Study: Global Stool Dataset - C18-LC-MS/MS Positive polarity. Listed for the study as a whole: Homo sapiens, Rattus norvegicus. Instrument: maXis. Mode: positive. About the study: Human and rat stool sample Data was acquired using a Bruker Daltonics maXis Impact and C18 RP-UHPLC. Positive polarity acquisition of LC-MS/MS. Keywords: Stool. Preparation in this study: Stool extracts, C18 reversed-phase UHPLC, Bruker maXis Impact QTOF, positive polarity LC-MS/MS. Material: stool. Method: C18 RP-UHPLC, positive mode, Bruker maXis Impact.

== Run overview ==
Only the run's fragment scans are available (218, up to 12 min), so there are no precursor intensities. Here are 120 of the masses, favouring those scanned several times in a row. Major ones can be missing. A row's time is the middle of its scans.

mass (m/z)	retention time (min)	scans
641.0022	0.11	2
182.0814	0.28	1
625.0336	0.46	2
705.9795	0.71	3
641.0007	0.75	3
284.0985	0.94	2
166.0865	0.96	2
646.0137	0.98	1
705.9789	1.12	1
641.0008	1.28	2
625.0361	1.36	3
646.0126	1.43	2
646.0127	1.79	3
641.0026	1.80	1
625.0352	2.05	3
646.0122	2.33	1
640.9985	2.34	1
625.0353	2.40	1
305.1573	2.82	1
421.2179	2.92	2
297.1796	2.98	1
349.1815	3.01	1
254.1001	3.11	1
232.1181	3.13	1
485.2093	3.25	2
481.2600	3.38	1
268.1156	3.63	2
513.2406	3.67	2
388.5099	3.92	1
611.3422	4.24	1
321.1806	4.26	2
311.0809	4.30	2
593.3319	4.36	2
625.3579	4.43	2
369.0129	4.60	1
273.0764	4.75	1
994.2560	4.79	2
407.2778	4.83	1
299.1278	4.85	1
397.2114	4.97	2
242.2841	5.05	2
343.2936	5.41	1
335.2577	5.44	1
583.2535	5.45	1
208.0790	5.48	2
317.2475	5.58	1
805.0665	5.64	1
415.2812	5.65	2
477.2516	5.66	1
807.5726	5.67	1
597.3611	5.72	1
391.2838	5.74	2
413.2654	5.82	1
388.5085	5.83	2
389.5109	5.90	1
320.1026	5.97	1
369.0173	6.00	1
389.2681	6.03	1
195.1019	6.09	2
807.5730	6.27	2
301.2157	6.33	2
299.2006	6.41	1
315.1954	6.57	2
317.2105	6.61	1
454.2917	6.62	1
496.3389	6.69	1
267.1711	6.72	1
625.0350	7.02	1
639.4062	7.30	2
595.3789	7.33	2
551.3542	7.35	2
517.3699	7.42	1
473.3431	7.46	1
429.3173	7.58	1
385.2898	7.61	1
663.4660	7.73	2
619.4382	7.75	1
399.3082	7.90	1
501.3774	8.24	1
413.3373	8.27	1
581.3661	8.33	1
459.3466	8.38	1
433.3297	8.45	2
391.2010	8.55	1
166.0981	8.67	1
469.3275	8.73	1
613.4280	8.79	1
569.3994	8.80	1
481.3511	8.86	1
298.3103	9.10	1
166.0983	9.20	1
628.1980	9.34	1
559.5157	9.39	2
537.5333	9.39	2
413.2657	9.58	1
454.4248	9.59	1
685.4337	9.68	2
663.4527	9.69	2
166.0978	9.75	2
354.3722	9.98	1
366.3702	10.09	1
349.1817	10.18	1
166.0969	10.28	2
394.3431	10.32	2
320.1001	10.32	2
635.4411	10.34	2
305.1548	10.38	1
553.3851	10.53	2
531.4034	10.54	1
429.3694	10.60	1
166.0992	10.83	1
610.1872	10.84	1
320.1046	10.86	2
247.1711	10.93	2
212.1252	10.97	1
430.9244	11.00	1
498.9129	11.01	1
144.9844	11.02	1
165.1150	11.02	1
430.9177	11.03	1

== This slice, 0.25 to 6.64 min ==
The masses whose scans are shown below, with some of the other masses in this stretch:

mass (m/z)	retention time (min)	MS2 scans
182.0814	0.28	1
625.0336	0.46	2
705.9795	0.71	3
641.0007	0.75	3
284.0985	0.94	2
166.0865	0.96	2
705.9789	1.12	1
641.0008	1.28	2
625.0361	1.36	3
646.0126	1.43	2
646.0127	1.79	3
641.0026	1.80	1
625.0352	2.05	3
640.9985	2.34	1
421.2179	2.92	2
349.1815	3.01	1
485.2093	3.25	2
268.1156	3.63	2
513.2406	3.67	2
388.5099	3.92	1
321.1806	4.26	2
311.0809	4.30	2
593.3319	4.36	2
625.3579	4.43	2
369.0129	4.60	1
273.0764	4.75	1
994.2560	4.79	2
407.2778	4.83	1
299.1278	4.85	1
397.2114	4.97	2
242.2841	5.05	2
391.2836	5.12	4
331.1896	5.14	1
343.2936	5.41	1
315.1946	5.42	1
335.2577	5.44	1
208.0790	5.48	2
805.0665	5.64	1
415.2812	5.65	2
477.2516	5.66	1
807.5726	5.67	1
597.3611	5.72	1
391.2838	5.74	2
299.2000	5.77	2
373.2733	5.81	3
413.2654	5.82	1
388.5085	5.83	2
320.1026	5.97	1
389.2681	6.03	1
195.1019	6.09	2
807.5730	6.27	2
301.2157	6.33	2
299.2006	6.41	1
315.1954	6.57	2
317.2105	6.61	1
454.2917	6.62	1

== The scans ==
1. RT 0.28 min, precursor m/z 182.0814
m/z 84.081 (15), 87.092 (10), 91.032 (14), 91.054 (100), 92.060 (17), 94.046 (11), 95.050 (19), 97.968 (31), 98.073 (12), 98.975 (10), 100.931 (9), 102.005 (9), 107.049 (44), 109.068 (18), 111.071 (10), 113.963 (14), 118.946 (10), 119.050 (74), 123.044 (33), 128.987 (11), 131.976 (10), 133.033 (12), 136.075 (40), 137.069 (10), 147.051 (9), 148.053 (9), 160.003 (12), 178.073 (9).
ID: Ion formula C9H12NO3+; adduct and structure open. (p = 1.00).
Peaks:
- 136.075 C8H10NO+ loss of CH2O2
- 123.044 C7H7O2+ loss of C2H5NO
- 119.050 C8H7O+ loss of CH5NO2
- 107.049 C7H7O+ loss of C2H5NO2
- 95.050 C6H7O+ loss of C3H5NO2
- 91.054 C7H7+ loss of C2H5NO3
- 84.081 C5H10N+ loss of C4H2O3
Candidates for C9H11NO3 [M+H]+, with the chance of each:
- 0.28 Tyrosine, NC(Cc1ccc(O)cc1)C(=O)O
- 0.03 3-Hydroxyphenylalanine, NC(Cc1cccc(O)c1)C(=O)O
- 0.03 o-Tyrosine, NC(Cc1ccccc1O)C(=O)O
- 0.66 something else

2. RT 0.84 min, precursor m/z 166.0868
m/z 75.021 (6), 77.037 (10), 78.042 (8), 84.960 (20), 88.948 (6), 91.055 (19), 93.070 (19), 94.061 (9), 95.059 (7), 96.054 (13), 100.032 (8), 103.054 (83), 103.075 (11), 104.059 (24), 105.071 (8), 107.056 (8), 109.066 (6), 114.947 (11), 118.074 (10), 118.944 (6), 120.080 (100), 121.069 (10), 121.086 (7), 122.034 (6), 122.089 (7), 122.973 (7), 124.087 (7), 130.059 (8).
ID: Likely formula C9H11NO2 ([M+H]+, ion C9H12NO2+). (p = 0.96).
Peaks:
- 120.080 C8H10N+ loss of CH2O2
- 103.054 C8H7+ loss of CH5NO2
- 93.070 C7H9+ loss of C2H3NO2
- 91.055 C7H7+ loss of C2H5NO2
- 77.037 C6H5+ loss of C3H7NO2
Candidates for C9H11NO2 [M+H]+, with the chance of each:
- 0.28 Phenylalanine, NC(Cc1ccccc1)C(=O)O
- 0.72 something else

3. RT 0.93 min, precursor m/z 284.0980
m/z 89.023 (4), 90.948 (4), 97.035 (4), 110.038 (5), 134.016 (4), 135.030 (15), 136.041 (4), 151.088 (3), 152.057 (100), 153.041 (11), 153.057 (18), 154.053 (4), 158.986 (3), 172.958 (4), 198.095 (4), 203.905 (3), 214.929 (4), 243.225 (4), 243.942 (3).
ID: Likely formula C10H13N5O5 ([M+H]+, ion C10H14N5O5+). (p = 0.91). Likely class: Purine nucleosides.
Peaks:
- 153.041 C5H5N4O2+ loss of C5H9NO3
- 152.057 C5H6N5O+ loss of C5H8O4
- 135.030 C5H3N4O+ loss of C5H11NO4
Candidates for C10H13N5O5 [M+H]+, with the chance of each:
- 0.11 Guanosine, Nc1nc2c(ncn2C2OC(CO)C(O)C2O)c(=O)[nH]1
- 0.03 Crotonoside, Nc1nc(O)nc2c1ncn2C1OC(CO)C(O)C1O
- 0.86 something else

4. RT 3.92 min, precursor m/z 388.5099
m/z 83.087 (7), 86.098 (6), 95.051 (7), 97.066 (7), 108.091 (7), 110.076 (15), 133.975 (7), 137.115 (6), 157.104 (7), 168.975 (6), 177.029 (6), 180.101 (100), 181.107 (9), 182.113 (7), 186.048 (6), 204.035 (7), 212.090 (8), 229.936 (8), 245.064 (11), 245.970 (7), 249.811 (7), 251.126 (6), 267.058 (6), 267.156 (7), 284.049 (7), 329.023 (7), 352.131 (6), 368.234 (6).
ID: By mass alone: 97.066 C6H9O+, 83.087 C6H11+.

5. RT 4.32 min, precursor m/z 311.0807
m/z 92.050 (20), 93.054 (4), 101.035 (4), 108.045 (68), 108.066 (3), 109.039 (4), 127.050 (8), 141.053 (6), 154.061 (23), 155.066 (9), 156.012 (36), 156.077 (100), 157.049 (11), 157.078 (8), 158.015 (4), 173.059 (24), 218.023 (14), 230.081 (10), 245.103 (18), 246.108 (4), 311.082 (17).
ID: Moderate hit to Sulfadimethoxine, COc1cc(NS(=O)(=O)c2ccc(N)cc2)nc(OC)n1; C12H14N4O4S as [M+H]+. The formula is firmer than the structure. Alternative with the same formula: Sulfadoxine (COc1ncnc(NS(=O)(=O)c2ccc(N)cc2)c1OC). Compound class: Benzenoids > Benzene and substituted derivatives.
Peaks:
- 311.082 precursor
- 245.103 C12H13N4O2+ loss of H2O2S
- 218.023 C6H8N3O4S+ loss of C6H7N
- 156.077 C6H10N3O2+ loss of C6H5NO2S
- 156.012 C6H6NO2S+ loss of C6H9N3O2
- 154.061 C6H8N3O2+ loss of C6H7NO2S
- 127.050 C5H7N2O2+ loss of C7H8N2O2S
- 108.045 C6H6NO+
- 92.050 C6H6N+

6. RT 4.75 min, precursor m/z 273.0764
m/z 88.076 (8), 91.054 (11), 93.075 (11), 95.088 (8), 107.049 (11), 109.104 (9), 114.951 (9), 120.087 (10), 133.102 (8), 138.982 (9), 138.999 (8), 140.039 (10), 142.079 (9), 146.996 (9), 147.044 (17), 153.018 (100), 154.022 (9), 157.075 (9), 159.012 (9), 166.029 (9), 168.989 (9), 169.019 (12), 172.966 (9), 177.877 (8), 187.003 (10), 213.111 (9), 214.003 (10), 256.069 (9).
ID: Likely formula C15H12O5 ([M+H]+, ion C15H13O5+). (p = 0.84).
Peaks:
- 153.018 C7H5O4+ loss of C8H8O
- 147.044 C9H7O2+ loss of C6H6O3
- 107.049 C7H7O+ loss of C8H6O4
- 91.054 C7H7+ loss of C8H6O5
Candidates for C15H12O5 [M+H]+, with the chance of each:
- 0.28 naringenin, O=C1CC(c2ccc(O)cc2)Oc2cc(O)cc(O)c21
- 0.05 Naringenin chalcone, O=C(C=Cc1ccc(O)cc1)c1c(O)cc(O)cc1O
- 0.67 something else

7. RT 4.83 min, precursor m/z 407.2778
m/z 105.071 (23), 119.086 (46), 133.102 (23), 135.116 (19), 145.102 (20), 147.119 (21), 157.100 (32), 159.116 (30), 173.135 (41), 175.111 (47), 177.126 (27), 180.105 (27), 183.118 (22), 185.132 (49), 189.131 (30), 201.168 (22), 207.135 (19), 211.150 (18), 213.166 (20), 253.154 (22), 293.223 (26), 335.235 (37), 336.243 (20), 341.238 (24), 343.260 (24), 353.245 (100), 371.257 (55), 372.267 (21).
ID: Ion formula C24H39O5+; adduct and structure open. (p = 1.00). Likely class: Steroids and steroid derivatives.
Peaks:
- 371.257 C24H35O3+ loss of 2 H2O
- 353.245 C24H33O2+ loss of 3 H2O
- 343.260 C23H35O2+ loss of CH2O2 + H2O
- 335.235 C24H31O+
- 185.132 C14H17+
- 183.118 C14H15+
- 177.126 C12H17O+
- 175.111 C12H15O+
- 159.116 C12H15+
- 157.100 C12H13+
- 145.102 C11H13+
- 135.116 C10H15+
- 133.102 C10H13+
- 119.086 C9H11+
- 105.071 C8H9+

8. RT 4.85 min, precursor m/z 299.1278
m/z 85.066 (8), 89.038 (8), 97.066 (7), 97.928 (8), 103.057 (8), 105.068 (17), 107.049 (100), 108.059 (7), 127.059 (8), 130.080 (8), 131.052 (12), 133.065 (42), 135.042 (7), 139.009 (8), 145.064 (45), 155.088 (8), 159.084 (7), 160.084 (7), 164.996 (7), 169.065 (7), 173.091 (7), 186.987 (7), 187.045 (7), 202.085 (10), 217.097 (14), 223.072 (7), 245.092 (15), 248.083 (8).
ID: Ion formula C18H19O4+; adduct and structure open. (p = 1.00).
Peaks:
- 169.065 C12H9O+ loss of C6H10O3
- 145.064 C10H9O+ loss of C8H10O3
- 133.065 C9H9O+ loss of C9H10O3
- 107.049 C7H7O+ loss of C11H12O3
- 97.066 C6H9O+
- 89.038 C7H5+
Candidates for C18H18O4 [M+H]+, with the chance of each:
- 0.28 Enterolactone, O=C1OCC(Cc2cccc(O)c2)C1Cc1cccc(O)c1
- 0.03 3,4-bis[(4-hydroxyphenyl)methyl]oxolan-2-one, O=C1OCC(Cc2ccc(O)cc2)C1Cc1ccc(O)cc1
- 0.69 something else

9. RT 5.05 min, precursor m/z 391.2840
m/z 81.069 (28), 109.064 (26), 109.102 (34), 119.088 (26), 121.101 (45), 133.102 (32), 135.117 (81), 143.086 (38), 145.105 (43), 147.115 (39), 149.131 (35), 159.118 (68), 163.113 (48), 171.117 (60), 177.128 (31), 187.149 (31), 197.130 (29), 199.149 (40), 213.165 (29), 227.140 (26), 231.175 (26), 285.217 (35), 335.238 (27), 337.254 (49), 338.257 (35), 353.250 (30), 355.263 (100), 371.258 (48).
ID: [M+H]+ of C24H38O4; best candidate, uncertain: 7alpha-hydroxy-3-oxo-5beta-cholan-24-oate, CC(CCC(=O)O)C1CCC2C3C(O)CC4CC(=O)CCC4(C)C3CCC12C. (p = 0.52). Likely class: Steroids and steroid derivatives.
Peaks:
- 355.263 C24H35O2+ loss of 2 H2O
- 337.254 C24H33O+ loss of 3 H2O
- 231.175 C16H23O+ loss of C8H16O3
- 213.165 C16H21+ loss of C8H18O4
- 199.149 C15H19+ loss of C9H20O4
- 187.149 C14H19+
- 177.128 C12H17O+
- 171.117 C13H15+
- 163.113 C11H15O+
- 159.118 C12H15+
- 149.131 C11H17+
- 143.086 C11H11+
- 135.117 C10H15+
- 133.102 C10H13+
- 121.101 C9H13+
- 109.102 C8H13+
- 109.064 C7H9O+
- 81.069 C6H9+
Candidates for C24H38O4 [M+H]+, with the chance of each:
- 0.52 7alpha-hydroxy-3-oxo-5beta-cholan-24-oate, CC(CCC(=O)O)C1CCC2C3C(O)CC4CC(=O)CCC4(C)C3CCC12C
- 0.14 6beta-Hydroxy-3-oxo-5beta-cholan-24-oic Acid, CC(CCC(=O)O)C1CCC2C3CC(O)C4CC(=O)CCC4(C)C3CCC12C
- 0.06 12alpha-hydroxy-3-oxo-5beta-cholan-24-oate, CC(CCC(=O)O)C1CCC2C3CCC4CC(=O)CCC4(C)C3CC(O)C12C
- 0.04 1alpha-Hydroxy-3-oxo-5beta-cholan-24-oic Acid, CC(CCC(=O)O)C1CCC2C3CCC4CC(=O)CC(O)C4(C)C3CCC12C
- 0.24 something else

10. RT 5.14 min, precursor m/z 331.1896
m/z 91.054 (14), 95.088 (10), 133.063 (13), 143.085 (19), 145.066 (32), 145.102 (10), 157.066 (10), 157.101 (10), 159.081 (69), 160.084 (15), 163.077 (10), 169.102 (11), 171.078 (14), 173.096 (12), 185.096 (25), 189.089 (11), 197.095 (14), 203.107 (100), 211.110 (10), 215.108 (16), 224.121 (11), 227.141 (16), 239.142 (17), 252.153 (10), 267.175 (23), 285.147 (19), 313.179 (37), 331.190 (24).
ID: Ion formula C20H27O4+; adduct and structure open. (p = 1.00). Likely class: Prenol lipids.
Peaks:
- 331.190 precursor
- 313.179 C20H25O3+ loss of H2O
- 285.147 C18H21O3+ loss of C2H6O
- 267.175 C19H23O+ loss of CH2O2 + H2O
- 239.142 C17H19O+ loss of C3H8O3
- 227.141 C16H19O+ loss of C4H8O3
- 215.108 C14H15O2+ loss of C6H12O2
- 211.110 C15H15O+ loss of C5H12O3
- 203.107 C13H15O2+ loss of C7H12O2
- 197.095 C14H13O+ loss of C6H14O3
- 185.096 C13H13O+ loss of C7H14O3
- 173.096 C12H13O+ loss of C8H14O3
- 169.102 C13H13+ loss of C7H14O4
- 159.081 C11H11O+ loss of C9H16O3
- 157.101 C12H13+ loss of C8H14O4
- 157.066 C11H9O+ loss of C9H18O3
- 145.102 C11H13+ loss of C9H14O4
- 145.066 C10H9O+ loss of C10H18O3
- 143.085 C11H11+ loss of C9H16O4
- 133.063 C9H9O+ loss of C11H18O3
- 91.054 C7H7+

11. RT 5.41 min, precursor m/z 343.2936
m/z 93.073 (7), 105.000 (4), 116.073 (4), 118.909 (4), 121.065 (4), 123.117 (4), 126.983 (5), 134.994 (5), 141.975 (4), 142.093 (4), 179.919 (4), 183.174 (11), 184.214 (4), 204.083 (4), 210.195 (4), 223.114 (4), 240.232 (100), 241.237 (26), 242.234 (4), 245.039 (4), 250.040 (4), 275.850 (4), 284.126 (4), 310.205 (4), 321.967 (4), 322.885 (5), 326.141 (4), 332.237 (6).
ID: Ion formula probably C19H39N2O3+. (p = 0.89). Likely class: Carboxylic acids and derivatives.
Peaks:
- 240.232 C15H30NO+ loss of C4H9NO2
- 183.174 C12H23O+ loss of C7H16N2O2
- 123.117 C9H15+
- 121.065 C8H9O+

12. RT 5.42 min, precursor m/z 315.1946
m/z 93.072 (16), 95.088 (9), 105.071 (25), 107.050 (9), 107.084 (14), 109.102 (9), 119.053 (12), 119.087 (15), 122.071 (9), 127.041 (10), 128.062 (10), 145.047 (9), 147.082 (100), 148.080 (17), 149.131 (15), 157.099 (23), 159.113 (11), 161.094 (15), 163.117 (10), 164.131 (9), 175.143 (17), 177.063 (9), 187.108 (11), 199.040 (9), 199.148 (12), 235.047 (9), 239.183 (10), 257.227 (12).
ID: Likely formula C20H26O3 ([M+H]+, ion C20H27O3+).

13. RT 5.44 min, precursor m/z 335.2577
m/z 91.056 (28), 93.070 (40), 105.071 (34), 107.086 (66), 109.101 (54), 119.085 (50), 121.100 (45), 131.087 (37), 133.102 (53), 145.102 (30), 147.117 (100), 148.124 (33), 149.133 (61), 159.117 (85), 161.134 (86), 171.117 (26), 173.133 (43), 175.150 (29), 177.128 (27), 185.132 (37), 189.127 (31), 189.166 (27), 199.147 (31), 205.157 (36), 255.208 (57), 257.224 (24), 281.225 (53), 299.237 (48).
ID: Likely formula C21H34O3 ([M+H]+, ion C21H35O3+). (p = 0.92). Likely class: Steroids and steroid derivatives.
Peaks:
- 299.237 C21H31O+ loss of 2 H2O
- 281.225 C21H29+ loss of 3 H2O
- 257.224 C19H29+ loss of C2H6O3
- 255.208 C19H27+
- 189.127 C13H17O+ loss of C8H18O2
- 177.128 C12H17O+ loss of C9H18O2
- 173.133 C13H17+ loss of C8H18O3
- 171.117 C13H15+
- 161.134 C12H17+ loss of C9H18O3
- 159.117 C12H15+ loss of C9H20O3
- 149.133 C11H17+ loss of C10H18O3
- 147.117 C11H15+ loss of C10H20O3
- 145.102 C11H13+ loss of C10H22O3
- 133.102 C10H13+
- 121.100 C9H13+
- 119.085 C9H11+
- 109.101 C8H13+
- 107.086 C8H11+
- 105.071 C8H9+
- 93.070 C7H9+

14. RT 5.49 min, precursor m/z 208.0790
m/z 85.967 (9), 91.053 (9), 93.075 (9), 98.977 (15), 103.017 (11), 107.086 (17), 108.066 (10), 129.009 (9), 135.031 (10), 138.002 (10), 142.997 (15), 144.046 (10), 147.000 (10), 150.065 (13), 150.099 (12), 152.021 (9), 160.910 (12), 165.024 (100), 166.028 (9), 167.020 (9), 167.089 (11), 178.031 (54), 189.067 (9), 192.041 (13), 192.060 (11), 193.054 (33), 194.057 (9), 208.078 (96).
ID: Likely formula C11H13NOS ([M+H]+, ion C11H14NOS+). (p = 0.79).
Peaks:
- 208.078 precursor
- 178.031 C9H8NOS+ loss of C2H6
- 144.046 C9H6NO+
- 138.002 C6H4NOS+ loss of C5H10
- 107.086 C8H11+ loss of C3H3NOS

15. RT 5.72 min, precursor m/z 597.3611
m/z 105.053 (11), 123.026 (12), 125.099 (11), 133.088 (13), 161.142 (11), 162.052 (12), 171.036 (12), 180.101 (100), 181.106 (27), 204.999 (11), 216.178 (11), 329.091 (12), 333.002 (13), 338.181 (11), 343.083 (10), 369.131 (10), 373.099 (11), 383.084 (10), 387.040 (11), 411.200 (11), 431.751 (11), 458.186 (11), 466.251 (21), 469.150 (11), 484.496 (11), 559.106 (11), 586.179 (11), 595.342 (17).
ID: Ion formula probably C33H49N4O6+. This ion alone may not settle the call. (p = 0.51).
Peaks:
- 466.251 C30H32N3O2+
- 411.200 C22H27N4O4+ loss of C11H22O2
- 369.131 C21H21O6+
- 180.101 C10H14NO2+
- 162.052 C4H8N3O4+

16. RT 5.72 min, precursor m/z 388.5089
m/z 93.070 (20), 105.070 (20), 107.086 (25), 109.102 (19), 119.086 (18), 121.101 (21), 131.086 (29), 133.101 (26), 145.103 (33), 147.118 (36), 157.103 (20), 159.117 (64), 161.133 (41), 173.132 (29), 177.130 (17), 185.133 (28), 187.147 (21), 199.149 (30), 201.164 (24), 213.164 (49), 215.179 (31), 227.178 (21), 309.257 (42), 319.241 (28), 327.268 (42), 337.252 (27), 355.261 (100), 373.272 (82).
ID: By mass alone: 173.132 C13H17+, 161.133 C12H17+, 159.117 C12H15+, 133.101 C10H13+, 131.086 C10H11+, 121.101 C9H13+, 119.086 C9H11+, 109.102 C8H13+, 107.086 C8H11+, 105.070 C8H9+, 93.070 C7H9+.

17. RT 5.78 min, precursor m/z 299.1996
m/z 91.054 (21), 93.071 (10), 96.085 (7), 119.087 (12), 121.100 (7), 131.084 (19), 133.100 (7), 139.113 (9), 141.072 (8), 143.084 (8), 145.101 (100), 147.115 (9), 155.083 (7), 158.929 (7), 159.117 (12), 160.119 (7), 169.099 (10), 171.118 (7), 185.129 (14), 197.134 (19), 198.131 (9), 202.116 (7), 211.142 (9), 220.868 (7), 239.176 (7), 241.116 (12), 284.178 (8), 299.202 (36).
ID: Ion formula C20H27O2+; adduct and structure open. (p = 0.92).
Peaks:
- 299.202 precursor
- 159.117 C12H15+ loss of C8H12O2
- 147.115 C11H15+ loss of C9H12O2
- 145.101 C11H13+ loss of C9H14O2
- 143.084 C11H11+ loss of C9H16O2
- 133.100 C10H13+ loss of C10H14O2
- 121.100 C9H13+ loss of C11H14O2
- 119.087 C9H11+ loss of C11H16O2
- 93.071 C7H9+
- 91.054 C7H7+

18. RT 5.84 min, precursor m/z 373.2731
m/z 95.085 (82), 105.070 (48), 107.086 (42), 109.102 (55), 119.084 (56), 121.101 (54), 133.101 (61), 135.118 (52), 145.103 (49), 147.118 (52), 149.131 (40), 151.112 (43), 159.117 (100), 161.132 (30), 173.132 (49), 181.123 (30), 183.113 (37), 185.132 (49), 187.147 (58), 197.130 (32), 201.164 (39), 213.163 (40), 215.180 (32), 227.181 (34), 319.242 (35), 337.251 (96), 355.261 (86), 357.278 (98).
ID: Ion formula C24H37O3+; adduct and structure open. (p = 1.00). Likely class: Steroids and steroid derivatives.
Peaks:
- 355.261 C24H35O2+ loss of H2O
- 337.251 C24H33O+ loss of 2 H2O
- 319.242 C24H31+ loss of 3 H2O
- 215.180 C16H23+ loss of C8H14O3
- 213.163 C16H21+ loss of C8H16O3
- 201.164 C15H21+ loss of C9H16O3
- 187.147 C14H19+ loss of C10H18O3
- 185.132 C14H17+ loss of C10H20O3
- 181.123 C11H17O2+ loss of C13H20O
- 173.132 C13H17+
- 161.132 C12H17+
- 159.117 C12H15+
- 151.112 C10H15O+
- 149.131 C11H17+
- 147.118 C11H15+
- 135.118 C10H15+
- 133.101 C10H13+
- 121.101 C9H13+
- 119.084 C9H11+
- 109.102 C8H13+
- 107.086 C8H11+
- 105.070 C8H9+
- 95.085 C7H11+

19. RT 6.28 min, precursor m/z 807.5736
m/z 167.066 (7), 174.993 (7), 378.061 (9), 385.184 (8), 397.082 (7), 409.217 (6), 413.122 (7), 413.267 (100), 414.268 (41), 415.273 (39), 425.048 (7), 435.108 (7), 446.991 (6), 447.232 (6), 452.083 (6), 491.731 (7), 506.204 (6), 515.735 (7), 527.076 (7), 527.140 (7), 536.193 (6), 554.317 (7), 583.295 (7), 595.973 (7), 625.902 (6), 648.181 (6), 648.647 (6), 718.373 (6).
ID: Ion formula probably C48H80NaO8+. (p = 0.80).
Peaks:
- 447.232 C23H36NaO7+

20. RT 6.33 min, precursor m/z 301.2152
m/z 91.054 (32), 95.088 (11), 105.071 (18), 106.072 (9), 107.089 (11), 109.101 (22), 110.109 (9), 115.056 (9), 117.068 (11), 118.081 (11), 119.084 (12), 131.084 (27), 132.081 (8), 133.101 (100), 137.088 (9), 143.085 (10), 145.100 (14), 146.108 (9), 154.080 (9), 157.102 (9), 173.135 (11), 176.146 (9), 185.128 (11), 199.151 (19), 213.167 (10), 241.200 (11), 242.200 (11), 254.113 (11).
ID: Ion formula C20H29O2+; adduct and structure open. (p = 0.97). Likely class: Prenol lipids.
Peaks:
- 157.102 C12H13+ loss of C8H16O2
- 145.100 C11H13+ loss of C9H16O2
- 143.085 C11H11+ loss of C9H18O2
- 133.101 C10H13+ loss of C10H16O2
- 131.084 C10H11+ loss of C10H18O2
- 119.084 C9H11+ loss of C11H18O2
- 109.101 C8H13+ loss of C12H16O2
- 91.054 C7H7+

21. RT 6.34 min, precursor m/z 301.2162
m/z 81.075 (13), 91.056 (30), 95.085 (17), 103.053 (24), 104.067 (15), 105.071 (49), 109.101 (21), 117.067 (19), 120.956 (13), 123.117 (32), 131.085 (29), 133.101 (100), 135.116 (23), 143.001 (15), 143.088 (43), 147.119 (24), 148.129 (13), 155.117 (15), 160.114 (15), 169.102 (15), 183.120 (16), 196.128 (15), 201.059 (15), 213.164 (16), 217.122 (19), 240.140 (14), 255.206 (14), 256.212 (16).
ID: Ion formula C20H29O2+; adduct and structure open. Much of the strong signal is not assigned to this ion.

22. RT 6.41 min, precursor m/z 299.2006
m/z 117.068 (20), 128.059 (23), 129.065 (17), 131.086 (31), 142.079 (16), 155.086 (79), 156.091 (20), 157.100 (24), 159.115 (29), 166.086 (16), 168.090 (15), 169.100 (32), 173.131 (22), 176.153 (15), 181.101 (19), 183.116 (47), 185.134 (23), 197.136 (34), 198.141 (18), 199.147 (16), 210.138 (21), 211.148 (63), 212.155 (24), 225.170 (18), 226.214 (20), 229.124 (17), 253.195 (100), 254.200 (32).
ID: Ion formula C20H27O2+; adduct and structure open. (p = 1.00).
Peaks:
- 253.195 C19H25+ loss of CH2O2
- 229.124 C15H17O2+ loss of C5H10
- 211.148 C16H19+ loss of C4H8O2
- 199.147 C15H19+ loss of C5H8O2
- 185.134 C14H17+ loss of C6H10O2
- 183.116 C14H15+ loss of C6H12O2
- 181.101 C14H13+ loss of C6H14O2
- 173.131 C13H17+ loss of C7H10O2
- 169.100 C13H13+ loss of C7H14O2
- 157.100 C12H13+ loss of C8H14O2
- 155.086 C12H11+ loss of C8H16O2
- 131.086 C10H11+ loss of C10H16O2

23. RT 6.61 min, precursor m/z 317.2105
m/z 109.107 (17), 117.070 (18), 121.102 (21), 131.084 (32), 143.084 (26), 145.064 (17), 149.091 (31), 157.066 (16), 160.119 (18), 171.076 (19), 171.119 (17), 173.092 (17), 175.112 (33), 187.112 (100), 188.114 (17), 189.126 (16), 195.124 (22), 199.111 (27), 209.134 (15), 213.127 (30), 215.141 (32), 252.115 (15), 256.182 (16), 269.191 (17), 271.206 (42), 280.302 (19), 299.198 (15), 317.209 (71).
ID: Ion formula C20H29O3+; adduct and structure open. (p = 1.00).
Peaks:
- 317.209 precursor
- 299.198 C20H27O2+ loss of H2O
- 271.206 C19H27O+ loss of CH2O2
- 269.191 C19H25O+ loss of CH4O2
- 215.141 C15H19O+ loss of C5H10O2
- 213.127 C15H17O+ loss of C5H12O2
- 199.111 C14H15O+ loss of C6H14O2
- 189.126 C13H17O+ loss of C7H12O2
- 187.112 C13H15O+ loss of C7H14O2
- 175.112 C12H15O+ loss of C8H14O2
- 157.066 C11H9O+ loss of C9H20O2
- 145.064 C10H9O+ loss of C10H20O2
- 143.084 C11H11+ loss of C9H18O3
- 121.102 C9H13+ loss of C11H16O3
- 117.070 C9H9+

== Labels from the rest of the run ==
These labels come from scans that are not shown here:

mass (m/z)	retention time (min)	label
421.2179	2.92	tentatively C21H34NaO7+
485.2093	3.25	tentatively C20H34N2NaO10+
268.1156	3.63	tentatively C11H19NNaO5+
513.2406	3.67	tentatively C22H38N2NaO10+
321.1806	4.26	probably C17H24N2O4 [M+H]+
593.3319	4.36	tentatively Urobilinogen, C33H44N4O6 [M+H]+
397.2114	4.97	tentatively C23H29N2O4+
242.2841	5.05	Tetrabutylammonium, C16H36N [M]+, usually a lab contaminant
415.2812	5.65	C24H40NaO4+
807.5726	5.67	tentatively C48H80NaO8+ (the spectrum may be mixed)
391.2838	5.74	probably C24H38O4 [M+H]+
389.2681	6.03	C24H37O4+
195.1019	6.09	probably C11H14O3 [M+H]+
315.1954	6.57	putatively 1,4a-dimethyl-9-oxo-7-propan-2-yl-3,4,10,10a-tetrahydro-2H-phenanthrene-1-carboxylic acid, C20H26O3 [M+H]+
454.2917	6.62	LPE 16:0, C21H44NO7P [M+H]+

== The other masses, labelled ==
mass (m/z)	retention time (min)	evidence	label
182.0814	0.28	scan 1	C9H12NO3+
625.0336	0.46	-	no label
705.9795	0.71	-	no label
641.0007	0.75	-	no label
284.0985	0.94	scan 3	probably C10H13N5O5 [M+H]+
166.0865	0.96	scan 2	probably C9H11NO2 [M+H]+
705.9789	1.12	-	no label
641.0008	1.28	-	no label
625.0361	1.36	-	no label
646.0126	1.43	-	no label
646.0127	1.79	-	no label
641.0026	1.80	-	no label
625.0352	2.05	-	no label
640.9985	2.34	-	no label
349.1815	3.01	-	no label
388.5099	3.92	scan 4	no label
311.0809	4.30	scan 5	tentatively Sulfadimethoxine or an isomer, C12H14N4O4S [M+H]+, often an added standard
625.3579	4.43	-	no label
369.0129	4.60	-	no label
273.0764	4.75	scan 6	probably C15H12O5 [M+H]+
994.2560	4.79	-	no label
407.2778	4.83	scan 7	C24H39O5+
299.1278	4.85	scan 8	C18H19O4+
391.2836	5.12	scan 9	tentatively 7alpha-hydroxy-3-oxo-5beta-cholan-24-oate, C24H38O4 [M+H]+
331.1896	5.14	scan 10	C20H27O4+
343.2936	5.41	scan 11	tentatively C19H39N2O3+
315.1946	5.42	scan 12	probably C20H26O3 [M+H]+
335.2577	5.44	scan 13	probably C21H34O3 [M+H]+
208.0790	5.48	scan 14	probably C11H13NOS [M+H]+
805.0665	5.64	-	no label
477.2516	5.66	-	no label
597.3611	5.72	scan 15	tentatively C33H49N4O6+
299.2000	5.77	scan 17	C20H27O2+
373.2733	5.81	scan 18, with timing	probably [M+H-H2O]+ of the molecule that gives 391.2838 (C24H38O4)
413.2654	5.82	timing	probably [M+Na]+ of the molecule that gives 391.2838 (C24H38O4)
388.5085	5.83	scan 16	no label
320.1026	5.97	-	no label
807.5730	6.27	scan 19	tentatively C48H80NaO8+
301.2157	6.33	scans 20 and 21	C20H29O2+
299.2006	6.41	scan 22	C20H27O2+
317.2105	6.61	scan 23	C20H29O3+

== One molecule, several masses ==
- At 5.74 min, 3 masses probably come from one molecule, C24H38O4: 391.2838 [M+H]+, 413.2654 [M+Na]+ and 373.2733 [M+H-H2O]+.